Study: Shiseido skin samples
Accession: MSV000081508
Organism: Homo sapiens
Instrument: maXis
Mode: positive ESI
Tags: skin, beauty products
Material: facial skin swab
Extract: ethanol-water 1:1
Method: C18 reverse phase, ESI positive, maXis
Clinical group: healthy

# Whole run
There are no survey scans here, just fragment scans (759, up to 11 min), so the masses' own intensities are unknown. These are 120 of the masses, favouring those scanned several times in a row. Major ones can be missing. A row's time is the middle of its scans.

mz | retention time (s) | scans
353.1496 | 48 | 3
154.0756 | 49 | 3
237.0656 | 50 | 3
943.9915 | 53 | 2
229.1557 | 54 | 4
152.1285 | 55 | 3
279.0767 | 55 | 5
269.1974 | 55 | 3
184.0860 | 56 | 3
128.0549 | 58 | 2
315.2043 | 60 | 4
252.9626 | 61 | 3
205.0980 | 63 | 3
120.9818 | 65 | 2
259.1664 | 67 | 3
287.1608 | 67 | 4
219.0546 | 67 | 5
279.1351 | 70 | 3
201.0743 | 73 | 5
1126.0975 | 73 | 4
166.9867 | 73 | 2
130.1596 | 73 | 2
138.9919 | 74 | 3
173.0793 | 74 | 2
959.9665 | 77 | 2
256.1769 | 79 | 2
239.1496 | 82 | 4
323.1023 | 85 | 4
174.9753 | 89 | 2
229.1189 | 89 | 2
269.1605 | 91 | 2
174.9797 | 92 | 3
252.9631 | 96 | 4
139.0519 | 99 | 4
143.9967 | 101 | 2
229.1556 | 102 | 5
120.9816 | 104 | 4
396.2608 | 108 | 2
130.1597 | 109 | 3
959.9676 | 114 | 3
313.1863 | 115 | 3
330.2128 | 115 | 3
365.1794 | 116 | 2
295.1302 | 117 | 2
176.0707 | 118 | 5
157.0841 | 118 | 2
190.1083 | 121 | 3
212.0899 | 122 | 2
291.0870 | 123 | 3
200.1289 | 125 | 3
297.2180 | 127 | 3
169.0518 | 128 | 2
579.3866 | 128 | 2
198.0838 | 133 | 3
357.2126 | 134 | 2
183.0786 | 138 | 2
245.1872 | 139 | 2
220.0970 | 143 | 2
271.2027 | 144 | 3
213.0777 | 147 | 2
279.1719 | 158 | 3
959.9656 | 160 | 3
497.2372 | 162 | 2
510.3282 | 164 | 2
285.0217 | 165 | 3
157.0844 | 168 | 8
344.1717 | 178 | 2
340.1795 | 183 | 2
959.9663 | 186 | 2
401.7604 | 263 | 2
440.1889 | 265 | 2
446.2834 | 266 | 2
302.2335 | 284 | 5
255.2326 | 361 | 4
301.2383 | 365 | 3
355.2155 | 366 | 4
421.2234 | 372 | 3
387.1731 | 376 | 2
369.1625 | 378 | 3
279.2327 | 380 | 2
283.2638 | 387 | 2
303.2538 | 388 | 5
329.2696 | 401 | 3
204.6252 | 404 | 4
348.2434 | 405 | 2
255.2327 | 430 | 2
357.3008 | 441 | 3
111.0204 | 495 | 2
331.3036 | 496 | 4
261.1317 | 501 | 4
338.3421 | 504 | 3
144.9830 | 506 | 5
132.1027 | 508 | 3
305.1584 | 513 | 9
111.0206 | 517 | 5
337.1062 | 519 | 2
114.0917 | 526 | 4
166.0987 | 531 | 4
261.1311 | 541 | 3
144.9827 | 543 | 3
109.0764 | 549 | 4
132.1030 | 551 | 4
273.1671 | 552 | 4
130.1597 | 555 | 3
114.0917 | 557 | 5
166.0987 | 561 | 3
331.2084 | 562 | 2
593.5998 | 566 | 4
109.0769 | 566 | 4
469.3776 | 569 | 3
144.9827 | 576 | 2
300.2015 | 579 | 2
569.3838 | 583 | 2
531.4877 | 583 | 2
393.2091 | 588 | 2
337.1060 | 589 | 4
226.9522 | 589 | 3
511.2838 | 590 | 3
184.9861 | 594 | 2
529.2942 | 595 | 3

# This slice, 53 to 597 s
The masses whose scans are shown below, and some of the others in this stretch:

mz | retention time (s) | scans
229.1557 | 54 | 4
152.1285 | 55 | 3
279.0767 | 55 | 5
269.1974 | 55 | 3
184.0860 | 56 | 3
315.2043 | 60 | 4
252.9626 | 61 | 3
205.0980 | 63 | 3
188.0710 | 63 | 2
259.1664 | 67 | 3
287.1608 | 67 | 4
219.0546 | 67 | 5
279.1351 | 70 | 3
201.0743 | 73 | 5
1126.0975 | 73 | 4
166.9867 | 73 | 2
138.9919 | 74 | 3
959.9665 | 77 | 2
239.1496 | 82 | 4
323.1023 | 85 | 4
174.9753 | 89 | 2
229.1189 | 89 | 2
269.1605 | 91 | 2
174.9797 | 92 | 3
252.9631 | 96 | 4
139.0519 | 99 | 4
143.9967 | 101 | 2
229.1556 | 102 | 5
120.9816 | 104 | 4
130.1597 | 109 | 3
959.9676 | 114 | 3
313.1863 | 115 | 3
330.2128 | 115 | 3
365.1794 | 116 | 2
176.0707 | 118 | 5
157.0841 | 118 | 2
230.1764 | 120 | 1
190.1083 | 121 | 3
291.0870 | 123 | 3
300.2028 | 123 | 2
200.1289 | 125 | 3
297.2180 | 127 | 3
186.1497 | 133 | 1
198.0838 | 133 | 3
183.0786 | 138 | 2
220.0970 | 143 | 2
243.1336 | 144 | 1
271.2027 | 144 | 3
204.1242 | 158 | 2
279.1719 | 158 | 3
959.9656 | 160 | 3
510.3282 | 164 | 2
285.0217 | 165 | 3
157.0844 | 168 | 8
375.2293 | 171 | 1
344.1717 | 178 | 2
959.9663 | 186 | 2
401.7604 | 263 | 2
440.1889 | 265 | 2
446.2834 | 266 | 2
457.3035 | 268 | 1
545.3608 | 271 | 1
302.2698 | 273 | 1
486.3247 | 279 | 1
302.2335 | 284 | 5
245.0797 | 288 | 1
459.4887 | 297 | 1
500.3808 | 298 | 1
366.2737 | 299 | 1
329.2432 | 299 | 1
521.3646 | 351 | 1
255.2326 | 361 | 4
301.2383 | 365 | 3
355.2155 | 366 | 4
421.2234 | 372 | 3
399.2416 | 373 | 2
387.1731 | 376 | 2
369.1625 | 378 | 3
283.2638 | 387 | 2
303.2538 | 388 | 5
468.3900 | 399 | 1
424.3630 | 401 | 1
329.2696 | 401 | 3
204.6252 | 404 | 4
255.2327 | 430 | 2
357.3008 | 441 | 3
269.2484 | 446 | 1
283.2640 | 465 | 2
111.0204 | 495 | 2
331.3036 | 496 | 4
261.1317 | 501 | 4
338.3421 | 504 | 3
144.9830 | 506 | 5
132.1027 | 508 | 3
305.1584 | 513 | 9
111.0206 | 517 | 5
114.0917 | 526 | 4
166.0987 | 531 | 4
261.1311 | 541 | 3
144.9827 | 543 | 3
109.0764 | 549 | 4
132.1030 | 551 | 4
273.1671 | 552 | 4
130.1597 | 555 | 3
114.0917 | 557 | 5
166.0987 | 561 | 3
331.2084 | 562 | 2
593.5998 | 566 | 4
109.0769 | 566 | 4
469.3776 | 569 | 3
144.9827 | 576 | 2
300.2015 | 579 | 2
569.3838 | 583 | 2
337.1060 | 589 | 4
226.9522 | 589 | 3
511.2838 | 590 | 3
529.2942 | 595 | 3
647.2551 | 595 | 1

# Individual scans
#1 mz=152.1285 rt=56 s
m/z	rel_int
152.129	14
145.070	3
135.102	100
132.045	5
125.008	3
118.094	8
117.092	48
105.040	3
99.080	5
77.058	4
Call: Likely formula C6H14O3 ([M+NH4]+, ion C6H18NO3+).
Candidates for C6H14O3 [M+NH4]+, with the chance of each: 1,1'-oxydi-2-propanol, CC(O)COCC(C)O, p=0.14 | 2-(2-Ethoxyethoxy)ethanol, CCOCCOCCO, p=0.11 | none of these, p=0.75
Peaks: 152.129 C6H18NO3+ precursor | 135.102 C6H15O3+ | 117.092 C6H13O2+ | 99.080 C6H11O+

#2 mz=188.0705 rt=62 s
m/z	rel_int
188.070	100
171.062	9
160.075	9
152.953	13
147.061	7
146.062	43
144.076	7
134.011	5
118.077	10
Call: The ion is C11H10NO2+.
Peaks: 188.070 C11H10NO2+ precursor | 160.075 C10H10NO+ | 146.062 C9H8NO+

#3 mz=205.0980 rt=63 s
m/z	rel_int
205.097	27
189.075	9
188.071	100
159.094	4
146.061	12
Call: [M+H]+, C11H12N2O2, NC(Cc1c[nH]c2ccccc12)C(=O)O, Tryptophan [level 2] Alternative with the same formula: O=C(O)CNCc1c[nH]c2ccccc12. (Organoheterocyclic compounds > Indoles and derivatives).
Peaks: 205.097 C11H13N2O2+ precursor | 188.071 C11H10NO2+ | 159.094 C10H11N2+ | 146.061 C9H8NO+

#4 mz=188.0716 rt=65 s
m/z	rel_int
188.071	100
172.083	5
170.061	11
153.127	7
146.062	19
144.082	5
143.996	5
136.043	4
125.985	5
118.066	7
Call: Appears at about the same time as scan 3, and together they fit one molecule, C11H12N2O2, as [M+H]+ there and [M+H-NH3]+ here. So this ion is probably C11H10NO2+.
Peaks: 188.071 C11H10NO2+ precursor | 170.061 C11H8NO+ | 146.062 C9H8NO+ | 144.082 C10H10N+ | 118.066 C8H8N+

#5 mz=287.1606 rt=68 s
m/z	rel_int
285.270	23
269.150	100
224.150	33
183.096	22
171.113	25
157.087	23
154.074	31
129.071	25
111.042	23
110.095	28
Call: Formula C13H22N2O5 ([M+H]+), rings plus double bonds: 4. No structure assigned.
Peaks: 269.150 C13H21N2O4+ | 183.096 C5H15N2O5+ | 171.113 C8H15N2O2+ | 157.087 C8H13O3+ | 129.071 C10H9+ | 110.095 C7H12N+

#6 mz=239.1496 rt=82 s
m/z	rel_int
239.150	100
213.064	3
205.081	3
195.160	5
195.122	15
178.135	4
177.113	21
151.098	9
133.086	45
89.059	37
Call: [M+H]+ of C10H22O6: pentaethylene glycol, OCCOCCOCCOCCOCCO. Class: Organooxygen compounds.
Candidates for C10H22O6 [M+H]+, with the chance of each: pentaethylene glycol, OCCOCCOCCOCCOCCO, p=0.91 | none of these, p=0.09
Peaks: 239.150 C10H23O6+ precursor | 195.122 C8H19O5+ | 177.113 C8H17O4+ from *CCOCCOCCOCCO | 151.098 C6H15O4+ from *OCCOCCOCCO | 133.086 C6H13O3+ from *CCOCCOCCO | 89.059 C4H9O2+ from *CCOCCO

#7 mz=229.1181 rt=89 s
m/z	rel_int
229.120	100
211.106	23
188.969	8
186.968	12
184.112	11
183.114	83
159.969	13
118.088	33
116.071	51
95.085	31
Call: The ion is C10H17N2O4+.
Peaks: 229.120 C10H17N2O4+ precursor | 211.106 C10H15N2O3+ | 183.114 C9H15N2O2+ | 118.088 C5H12NO2+ | 116.071 C5H10NO2+ | 95.085 C7H11+

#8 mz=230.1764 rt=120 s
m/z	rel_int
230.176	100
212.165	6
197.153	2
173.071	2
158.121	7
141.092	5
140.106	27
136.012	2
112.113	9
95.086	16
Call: The ion is C12H24NO3+. Class: Carboxylic acids and derivatives.
Peaks: 230.176 C12H24NO3+ precursor | 212.165 C12H22NO2+ | 141.092 C8H13O2+ | 140.106 C8H14NO+ | 112.113 C7H14N+ | 95.086 C7H11+

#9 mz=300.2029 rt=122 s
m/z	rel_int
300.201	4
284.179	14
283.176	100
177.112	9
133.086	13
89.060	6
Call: [M+NH4]+ of C12H26O7: Hexaethylene glycol, OCCOCCOCCOCCOCCOCCO. Class: Organooxygen compounds.
Candidates for C12H26O7 [M+NH4]+, with the chance of each: Hexaethylene glycol, OCCOCCOCCOCCOCCOCCO, p=0.96 | none of these, p=0.04
Peaks: 300.201 C12H30NO7+ precursor | 283.176 C12H27O7+ | 133.086 C6H13O3+ from *CCOCCOCCO | 89.060 C4H9O2+ from *CCOCCO

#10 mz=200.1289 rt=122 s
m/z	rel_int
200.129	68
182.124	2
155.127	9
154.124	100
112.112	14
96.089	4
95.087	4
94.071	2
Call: Likely formula C10H17NO3 ([M+H]+, ion C10H18NO3+).
Candidates for C10H17NO3 [M+H]+, with the chance of each: 4-(acetamidomethyl)cyclohexane-1-carboxylic acid, CC(=O)NCC1CCC(C(=O)O)CC1, p=0.27 | 1-acetamido-4-methylcyclohexane-1-carboxylic acid, CC(=O)NC1(C(=O)O)CCC(C)CC1, p=0.07 | 2-acetamido-2-cyclohexylacetic acid, CC(=O)NC(C(=O)O)C1CCCCC1, p=0.06 | none of these, p=0.60
Peaks: 200.129 C10H18NO3+ precursor | 154.124 C9H16NO+ | 112.112 C7H14N+

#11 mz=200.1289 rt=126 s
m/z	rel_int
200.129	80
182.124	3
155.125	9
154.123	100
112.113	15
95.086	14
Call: The ion is C10H18NO3+. Class: Carboxylic acids and derivatives.
Peaks: 200.129 C10H18NO3+ precursor | 154.123 C9H16NO+ | 112.113 C7H14N+ | 95.086 C7H11+

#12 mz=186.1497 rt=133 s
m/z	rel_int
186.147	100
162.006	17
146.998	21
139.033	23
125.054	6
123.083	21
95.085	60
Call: Ion formula probably C10H20NO2+.

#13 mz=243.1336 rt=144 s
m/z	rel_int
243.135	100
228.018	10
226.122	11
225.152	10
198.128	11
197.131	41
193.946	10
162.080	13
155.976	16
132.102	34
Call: Ion formula probably C11H19N2O4+. A better scan would help confirm this.

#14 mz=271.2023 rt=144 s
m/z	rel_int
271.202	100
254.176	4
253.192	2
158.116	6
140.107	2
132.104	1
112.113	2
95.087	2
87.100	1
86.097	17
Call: The ion is C14H27N2O3+. Class: Carboxylic acids and derivatives.
Peaks: 271.202 C14H27N2O3+ precursor | 254.176 C14H24NO3+ | 253.192 C14H25N2O2+ | 158.116 C8H16NO2+ | 140.107 C8H14NO+ | 132.104 C6H14NO2+ | 112.113 C7H14N+ | 95.087 C7H11+ | 86.097 C5H12N+

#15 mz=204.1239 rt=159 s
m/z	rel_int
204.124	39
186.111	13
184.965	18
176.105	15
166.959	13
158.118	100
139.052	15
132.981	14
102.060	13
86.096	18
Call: The ion is C9H18NO4+. Class: Carboxylic acids and derivatives.
Peaks: 204.124 C9H18NO4+ precursor | 186.111 C9H16NO3+ | 158.118 C8H16NO2+ | 86.096 C5H12N+

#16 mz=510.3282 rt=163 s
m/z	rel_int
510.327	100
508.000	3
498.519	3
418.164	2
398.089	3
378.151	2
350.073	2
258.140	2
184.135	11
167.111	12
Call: Unassigned.

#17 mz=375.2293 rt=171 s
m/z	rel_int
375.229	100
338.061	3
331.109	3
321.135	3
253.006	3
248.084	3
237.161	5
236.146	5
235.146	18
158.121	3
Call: Formula candidates: C18H35N2O4S+, score 0.10.

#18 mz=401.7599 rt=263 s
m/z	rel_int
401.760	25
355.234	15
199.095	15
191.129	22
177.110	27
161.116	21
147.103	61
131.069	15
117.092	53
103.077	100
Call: No annotation.

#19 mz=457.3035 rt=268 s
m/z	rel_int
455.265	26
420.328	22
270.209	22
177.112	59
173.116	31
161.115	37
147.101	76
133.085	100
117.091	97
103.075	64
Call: Ion formula probably C21H45O10+. A better scan would help confirm this.
Candidates for C21H44O10 [M+H]+, with the chance of each: CCOCCOCCOCCOCCOCCOCCOCCOCCOCCOC, p=0.24 | none of these, p=0.76
Peaks: 177.112 C8H17O4+ | 173.116 C9H17O3+ | 147.101 C7H15O3+ | 133.085 C6H13O3+ | 117.091 C6H13O2+ | 103.075 C5H11O2+

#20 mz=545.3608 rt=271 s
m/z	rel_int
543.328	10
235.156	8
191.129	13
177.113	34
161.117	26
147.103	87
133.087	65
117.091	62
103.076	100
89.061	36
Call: Formula candidates: C29H54O7P+, score 0.35; C28H53N2O6S+, score 0.11. Small ions: 89.061 C4H9O2+.

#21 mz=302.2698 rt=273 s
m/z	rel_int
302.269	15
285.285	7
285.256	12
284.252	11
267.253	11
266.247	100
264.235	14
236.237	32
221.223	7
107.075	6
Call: Likely formula C17H35NO3 ([M+H]+, ion C17H36NO3+). A better scan would help confirm this.
Peaks: 302.269 C17H36NO3+ precursor | 266.247 C17H32NO+ | 236.237 C16H30N+

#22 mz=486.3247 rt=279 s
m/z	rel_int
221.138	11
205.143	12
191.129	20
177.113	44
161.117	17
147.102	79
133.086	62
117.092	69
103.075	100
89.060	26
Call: Small ions: 89.060 C4H9O2+.

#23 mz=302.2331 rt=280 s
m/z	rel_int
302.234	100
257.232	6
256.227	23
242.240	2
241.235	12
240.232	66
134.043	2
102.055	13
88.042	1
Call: Likely formula C16H31NO4 ([M+H]+, ion C16H32NO4+). Class: Carboxylic acids and derivatives.
Candidates for C16H31NO4 [M+H]+, with the chance of each: 2-[carboxymethyl(dodecyl)amino]acetic acid, CCCCCCCCCCCCN(CC(=O)O)CC(=O)O, p=0.15 | 2-(undecylamino)pentanedioic acid, CCCCCCCCCCCNC(CCC(=O)O)C(=O)O, p=0.05 | none of these, p=0.80
Peaks: 302.234 C16H32NO4+ precursor | 256.227 C15H30NO2+ | 240.232 C15H30NO+ | 102.055 C4H8NO2+

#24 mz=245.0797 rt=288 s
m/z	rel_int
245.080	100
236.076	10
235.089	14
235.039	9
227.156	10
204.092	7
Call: The ion is C12H14NaO4+. Another ion of the same compound would help confirm this.

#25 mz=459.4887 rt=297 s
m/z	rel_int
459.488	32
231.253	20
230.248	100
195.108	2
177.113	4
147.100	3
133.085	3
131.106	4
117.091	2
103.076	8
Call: Ion formula probably C28H63N2O2+. A better scan would help confirm this.
Peaks: 459.488 C28H63N2O2+ precursor | 230.248 C14H32NO+ | 131.106 C7H15O2+ | 103.076 C5H11O2+

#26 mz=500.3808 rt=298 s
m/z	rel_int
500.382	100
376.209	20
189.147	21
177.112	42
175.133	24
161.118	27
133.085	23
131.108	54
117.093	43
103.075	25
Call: Ion formula probably C24H54NO9+. The call may need more than this one scan.
Candidates for C24H50O9 [M+NH4]+, with the chance of each: CCCCCCCCOCCOCCOCCOCCOCCOCCOCCOCCO, p=0.25 | CCCCC(CC)COCCOCCOCCOCCOCCOCCOCCOCCO, p=0.05 | none of these, p=0.70
Peaks: 500.382 C24H54NO9+ precursor | 189.147 C10H21O3+ | 177.112 C8H17O4+ | 175.133 C9H19O3+ | 161.118 C8H17O3+ | 133.085 C6H13O3+ | 131.108 C7H15O2+ | 117.093 C6H13O2+ | 103.075 C5H11O2+

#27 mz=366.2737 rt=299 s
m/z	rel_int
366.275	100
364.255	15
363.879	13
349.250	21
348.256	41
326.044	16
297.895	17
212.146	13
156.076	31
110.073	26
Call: The ion is C20H36N3O3+. A better scan would help confirm this.

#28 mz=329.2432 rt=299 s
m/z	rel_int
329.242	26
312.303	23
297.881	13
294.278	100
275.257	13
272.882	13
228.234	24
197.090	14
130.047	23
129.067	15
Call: Ion formula probably C17H33N2O4+. A better scan would help confirm this. Much of the strong signal is not assigned to this ion.

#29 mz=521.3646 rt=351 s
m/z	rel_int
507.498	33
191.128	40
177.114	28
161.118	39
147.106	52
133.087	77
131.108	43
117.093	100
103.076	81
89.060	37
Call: Small ions: 117.093 C6H13O2+, 89.060 C4H9O2+.

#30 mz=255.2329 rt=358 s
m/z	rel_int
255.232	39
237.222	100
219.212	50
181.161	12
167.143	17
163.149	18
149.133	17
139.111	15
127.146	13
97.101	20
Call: The ion is C16H31O2+.
Peaks: 255.232 C16H31O2+ precursor | 237.222 C16H29O+ | 219.212 C16H27+ | 181.161 C12H21O+ | 167.143 C11H19O+ | 139.111 C9H15O+ | 127.146 C9H19+ | 97.101 C7H13+

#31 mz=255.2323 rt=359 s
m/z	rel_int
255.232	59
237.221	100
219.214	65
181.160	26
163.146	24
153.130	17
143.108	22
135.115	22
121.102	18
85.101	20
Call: The ion is C16H31O2+.
Peaks: 255.232 C16H31O2+ precursor | 237.221 C16H29O+ | 181.160 C12H21O+ | 143.108 C8H15O2+ | 135.115 C10H15+ | 121.102 C9H13+ | 85.101 C6H13+

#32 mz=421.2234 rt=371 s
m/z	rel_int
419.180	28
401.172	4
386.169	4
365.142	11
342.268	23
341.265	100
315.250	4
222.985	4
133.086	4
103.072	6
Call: Likely formula C18H38O7S ([M+Na]+, ion C18H38NaO7S+). Class: Organic sulfuric acids and derivatives.
Candidates for C18H38O7S [M+Na]+, with the chance of each: 2-[2-(2-dodecoxyethoxy)ethoxy]ethyl hydrogen sulfate, CCCCCCCCCCCCOCCOCCOCCOS(=O)(=O)O, p=0.51 | none of these, p=0.49
Peaks: 341.265 C18H38NaO4+

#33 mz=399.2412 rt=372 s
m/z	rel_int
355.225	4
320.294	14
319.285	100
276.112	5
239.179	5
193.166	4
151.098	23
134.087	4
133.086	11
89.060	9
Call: Comes out with scan 32, and together they fit one molecule, C18H38O7S, as [M+Na]+ there and [M+H]+ here. Tentatively 2-[2-(2-dodecoxyethoxy)ethoxy]ethyl hydrogen sulfate, CCCCCCCCCCCCOCCOCCOCCOS(=O)(=O)O or a related isomer (C18H38O7S, [M+H]+). Class: Organic sulfuric acids and derivatives. A better scan would help confirm this.
Peaks: 319.285 C18H39O4+ | 151.098 C6H15O4+ | 133.086 C6H13O3+ | 89.060 C4H9O2+

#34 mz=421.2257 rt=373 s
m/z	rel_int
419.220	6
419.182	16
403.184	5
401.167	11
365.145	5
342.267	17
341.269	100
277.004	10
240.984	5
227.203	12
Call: Elutes with scan 33, and the two masses fit one molecule, C18H38O7S, as [M+H]+ there and [M+Na]+ here. That would make the ion C18H38NaO7S+.
Candidates for C18H38O7S [M+Na]+, with the chance of each: 2-[2-(2-dodecoxyethoxy)ethoxy]ethyl hydrogen sulfate, CCCCCCCCCCCCOCCOCCOCCOS(=O)(=O)O, p=0.49 | none of these, p=0.51
Peaks: 341.269 C18H38NaO4+ | 227.203 C14H27O2+

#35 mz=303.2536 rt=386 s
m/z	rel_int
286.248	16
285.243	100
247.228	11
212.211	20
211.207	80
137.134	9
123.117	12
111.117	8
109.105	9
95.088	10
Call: C17H34O4, [M+H]+: MG 14:0 or an isomer (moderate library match).
Peaks: 285.243 C17H33O3+ | 247.228 C14H31O3+ | 211.207 C14H27O+ | 137.134 C10H17+ | 123.117 C9H15+ | 111.117 C8H15+

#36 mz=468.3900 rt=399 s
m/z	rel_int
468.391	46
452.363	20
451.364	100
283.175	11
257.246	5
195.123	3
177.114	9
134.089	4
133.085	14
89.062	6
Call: The ion is C24H54NO7+.
Peaks: 468.391 C24H54NO7+ precursor | 452.363 C23H50NO7+ | 451.364 C24H51O7+ | 283.175 C12H27O7+ | 257.246 C16H33O2+

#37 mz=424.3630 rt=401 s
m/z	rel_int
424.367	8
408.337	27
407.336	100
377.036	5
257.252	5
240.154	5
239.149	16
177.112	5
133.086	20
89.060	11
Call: The ion is C22H50NO6+. Another ion of the same compound would help confirm this.
Peaks: 424.367 C22H50NO6+ precursor | 407.336 C22H47O6+ | 239.149 C10H23O6+

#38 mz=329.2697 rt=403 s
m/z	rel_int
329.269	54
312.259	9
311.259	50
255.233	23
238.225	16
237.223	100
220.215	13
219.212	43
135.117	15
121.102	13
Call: The ion is C19H37O4+.
Peaks: 329.269 C19H37O4+ precursor | 311.259 C19H35O3+ | 255.233 C16H31O2+ | 237.223 C16H29O+ | 219.212 C16H27+ | 135.117 C10H15+ | 121.102 C9H13+

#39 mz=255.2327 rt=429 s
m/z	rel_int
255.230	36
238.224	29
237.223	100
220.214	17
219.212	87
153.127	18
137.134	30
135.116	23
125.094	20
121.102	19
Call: The ion is C16H31O2+. Class: Lactones.
Peaks: 255.230 C16H31O2+ precursor | 237.223 C16H29O+ | 219.212 C16H27+ | 153.127 C10H17O+ | 137.134 C10H17+ | 135.116 C10H15+ | 125.094 C8H13O+ | 121.102 C9H13+

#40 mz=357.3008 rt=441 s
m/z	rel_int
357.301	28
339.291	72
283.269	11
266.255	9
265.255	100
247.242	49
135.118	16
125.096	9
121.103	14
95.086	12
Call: Level 3: C21H40O4 | [M+H]+ | MG 18:1 or isomer. The chain is known only by its carbons and double bonds. (monoacylglycerol).
Peaks: 357.301 C21H41O4+ precursor | 339.291 C21H39O3+ | 265.255 C18H33O+ | 247.242 C18H31+ | 135.118 C10H15+ | 125.096 C8H13O+ | 121.103 C9H13+ | 95.086 C7H11+

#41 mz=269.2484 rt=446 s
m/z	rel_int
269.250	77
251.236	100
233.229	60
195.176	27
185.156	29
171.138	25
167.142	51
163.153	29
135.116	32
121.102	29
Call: The ion is C17H33O2+.
Peaks: 269.250 C17H33O2+ precursor | 251.236 C17H31O+ | 233.229 C17H29+ | 195.176 C13H23O+ | 185.156 C11H21O2+ | 171.138 C10H19O2+ | 167.142 C11H19O+ | 135.116 C10H15+ | 121.102 C9H13+

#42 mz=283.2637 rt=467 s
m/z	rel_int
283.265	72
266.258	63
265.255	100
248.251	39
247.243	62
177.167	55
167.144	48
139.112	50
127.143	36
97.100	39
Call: The ion is C18H35O2+.
Peaks: 283.265 C18H35O2+ precursor | 265.255 C18H33O+ | 247.243 C18H31+ | 167.144 C11H19O+ | 139.112 C9H15O+ | 97.100 C7H13+

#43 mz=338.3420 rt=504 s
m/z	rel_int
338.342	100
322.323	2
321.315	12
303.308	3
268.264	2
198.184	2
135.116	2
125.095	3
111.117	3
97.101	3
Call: Likely formula C22H43NO ([M+H]+, ion C22H44NO+). Class: Fatty Acyls.
Peaks: 338.342 C22H44NO+ precursor | 321.315 C22H41O+ | 303.308 C22H39+ | 268.264 C17H34NO+ | 198.184 C12H24NO+ | 135.116 C10H15+ | 125.095 C8H13O+ | 111.117 C8H15+ | 97.101 C7H13+

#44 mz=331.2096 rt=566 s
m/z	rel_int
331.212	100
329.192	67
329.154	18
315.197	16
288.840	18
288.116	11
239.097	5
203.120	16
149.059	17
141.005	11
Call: Formula candidates: C17H31O6+, score 0.09.

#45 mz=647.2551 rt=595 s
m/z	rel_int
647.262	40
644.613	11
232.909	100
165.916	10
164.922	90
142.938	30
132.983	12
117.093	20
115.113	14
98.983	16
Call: No annotation.

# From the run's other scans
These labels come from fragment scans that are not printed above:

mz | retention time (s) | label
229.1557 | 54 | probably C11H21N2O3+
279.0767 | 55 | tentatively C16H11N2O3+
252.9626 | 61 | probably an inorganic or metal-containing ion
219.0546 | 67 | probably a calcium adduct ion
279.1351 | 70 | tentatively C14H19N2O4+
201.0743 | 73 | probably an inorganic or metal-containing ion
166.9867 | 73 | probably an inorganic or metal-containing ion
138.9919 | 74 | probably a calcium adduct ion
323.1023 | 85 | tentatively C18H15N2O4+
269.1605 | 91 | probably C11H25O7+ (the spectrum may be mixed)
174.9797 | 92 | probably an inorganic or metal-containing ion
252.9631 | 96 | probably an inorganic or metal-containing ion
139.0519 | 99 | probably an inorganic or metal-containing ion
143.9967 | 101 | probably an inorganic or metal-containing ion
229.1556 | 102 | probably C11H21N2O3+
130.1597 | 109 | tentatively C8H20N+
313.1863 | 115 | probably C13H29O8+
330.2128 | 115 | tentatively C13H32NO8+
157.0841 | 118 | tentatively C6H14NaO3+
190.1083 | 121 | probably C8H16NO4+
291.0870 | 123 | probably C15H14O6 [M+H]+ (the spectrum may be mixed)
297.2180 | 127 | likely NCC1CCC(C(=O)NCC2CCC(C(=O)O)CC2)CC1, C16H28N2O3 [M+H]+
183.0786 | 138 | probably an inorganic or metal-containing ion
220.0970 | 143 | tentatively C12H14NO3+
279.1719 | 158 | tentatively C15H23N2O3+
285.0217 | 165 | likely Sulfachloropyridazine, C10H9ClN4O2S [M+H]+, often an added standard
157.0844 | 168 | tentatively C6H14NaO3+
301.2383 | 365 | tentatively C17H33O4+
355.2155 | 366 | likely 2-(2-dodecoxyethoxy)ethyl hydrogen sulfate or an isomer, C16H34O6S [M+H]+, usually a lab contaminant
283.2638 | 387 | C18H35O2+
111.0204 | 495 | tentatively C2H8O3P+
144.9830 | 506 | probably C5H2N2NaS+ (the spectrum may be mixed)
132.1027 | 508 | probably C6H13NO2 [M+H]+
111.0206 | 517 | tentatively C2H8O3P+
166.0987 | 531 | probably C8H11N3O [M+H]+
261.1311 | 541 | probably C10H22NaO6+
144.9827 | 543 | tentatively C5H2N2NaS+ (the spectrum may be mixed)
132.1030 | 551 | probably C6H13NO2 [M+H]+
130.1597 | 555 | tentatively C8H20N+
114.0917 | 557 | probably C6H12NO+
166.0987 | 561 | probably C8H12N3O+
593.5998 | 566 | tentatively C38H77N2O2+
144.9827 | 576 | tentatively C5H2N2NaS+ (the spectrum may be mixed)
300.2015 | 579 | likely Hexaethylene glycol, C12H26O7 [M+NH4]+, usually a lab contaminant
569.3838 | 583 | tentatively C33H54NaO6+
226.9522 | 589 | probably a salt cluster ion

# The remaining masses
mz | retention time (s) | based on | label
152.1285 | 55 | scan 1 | probably C6H14O3 [M+NH4]+
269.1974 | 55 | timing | probably [2M+H]+ of the molecule that gives 152.1285 (C6H14O3)
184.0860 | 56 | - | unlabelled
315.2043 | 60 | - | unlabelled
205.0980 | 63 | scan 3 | putatively Tryptophan or an isomer, C11H12N2O2 [M+H]+
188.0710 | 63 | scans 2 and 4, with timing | probably [M+H-NH3]+ of the molecule that gives 205.0980 (putatively Tryptophan or an isomer)
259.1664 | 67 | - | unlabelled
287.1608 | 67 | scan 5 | probably C13H22N2O5 [M+H]+
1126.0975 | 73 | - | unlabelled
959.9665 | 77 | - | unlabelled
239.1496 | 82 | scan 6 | pentaethylene glycol, C10H22O6 [M+H]+, usually a lab contaminant
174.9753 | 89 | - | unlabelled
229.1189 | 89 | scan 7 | C10H17N2O4+
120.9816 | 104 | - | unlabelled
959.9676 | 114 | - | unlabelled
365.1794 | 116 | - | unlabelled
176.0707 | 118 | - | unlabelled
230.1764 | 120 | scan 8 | C12H24NO3+
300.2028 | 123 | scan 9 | Hexaethylene glycol, C12H26O7 [M+NH4]+, usually a lab contaminant
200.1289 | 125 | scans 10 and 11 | probably C10H17NO3 [M+H]+
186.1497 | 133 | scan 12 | tentatively C10H20NO2+
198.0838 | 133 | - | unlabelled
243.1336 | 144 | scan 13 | tentatively C11H19N2O4+
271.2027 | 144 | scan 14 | C14H27N2O3+
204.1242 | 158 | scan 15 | C9H18NO4+
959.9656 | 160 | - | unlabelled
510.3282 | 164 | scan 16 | unlabelled
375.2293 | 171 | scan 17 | unlabelled
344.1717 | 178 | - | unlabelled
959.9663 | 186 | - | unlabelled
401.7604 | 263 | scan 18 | unlabelled
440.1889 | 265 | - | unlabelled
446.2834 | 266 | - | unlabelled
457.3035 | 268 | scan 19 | tentatively C21H45O10+
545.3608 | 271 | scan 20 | unlabelled
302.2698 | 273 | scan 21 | probably C17H35NO3 [M+H]+
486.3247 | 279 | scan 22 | unlabelled
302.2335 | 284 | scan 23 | probably C16H31NO4 [M+H]+
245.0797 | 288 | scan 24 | probably C12H14NaO4+
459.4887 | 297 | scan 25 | tentatively C28H63N2O2+
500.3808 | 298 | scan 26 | tentatively C24H54NO9+
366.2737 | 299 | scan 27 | probably C20H36N3O3+
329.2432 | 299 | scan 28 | tentatively C17H33N2O4+ (the spectrum may be mixed)
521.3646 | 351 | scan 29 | unlabelled
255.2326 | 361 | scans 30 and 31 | C16H31O2+
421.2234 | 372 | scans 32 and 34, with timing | probably [M+Na]+ of the molecule that gives 399.2416 (C18H38O7S), usually a lab contaminant
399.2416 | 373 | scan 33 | tentatively 2-[2-(2-dodecoxyethoxy)ethoxy]ethyl hydrogen sulfate or an isomer, C18H38O7S [M+H]+, usually a lab contaminant
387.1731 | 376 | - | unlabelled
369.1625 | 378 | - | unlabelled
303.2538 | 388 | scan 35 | tentatively MG 14:0 or an isomer, C17H34O4 [M+H]+
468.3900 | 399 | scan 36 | C24H54NO7+
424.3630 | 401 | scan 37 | probably C22H50NO6+
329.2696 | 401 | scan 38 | C19H37O4+
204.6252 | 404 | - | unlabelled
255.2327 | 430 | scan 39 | C16H31O2+
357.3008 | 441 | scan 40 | tentatively MG 18:1 or an isomer, C21H40O4 [M+H]+
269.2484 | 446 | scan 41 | C17H33O2+
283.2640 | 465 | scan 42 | C18H35O2+
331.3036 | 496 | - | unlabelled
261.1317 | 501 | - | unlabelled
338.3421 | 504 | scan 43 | probably C22H43NO [M+H]+
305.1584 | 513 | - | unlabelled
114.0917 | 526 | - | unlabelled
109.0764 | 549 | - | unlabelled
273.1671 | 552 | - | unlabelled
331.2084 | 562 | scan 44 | unlabelled
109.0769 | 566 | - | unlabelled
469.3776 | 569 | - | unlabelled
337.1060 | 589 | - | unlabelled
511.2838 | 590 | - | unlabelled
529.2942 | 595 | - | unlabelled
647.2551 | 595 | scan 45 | unlabelled

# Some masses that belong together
- At 55 s, 2 masses probably come from one molecule, C6H14O3: 152.1285 [M+NH4]+ and 269.1974 [2M+H]+.
- At 63 s, 2 masses probably come from one molecule, putatively Tryptophan or an isomer (C11H12N2O2): 205.0980 [M+H]+ and 188.0710 [M+H-NH3]+.
- At 373 s, 2 masses probably come from one molecule, tentatively 2-[2-(2-dodecoxyethoxy)ethoxy]ethyl hydrogen sulfate or an isomer (C18H38O7S), usually a lab contaminant: 399.2416 [M+H]+ and 421.2234 [M+Na]+.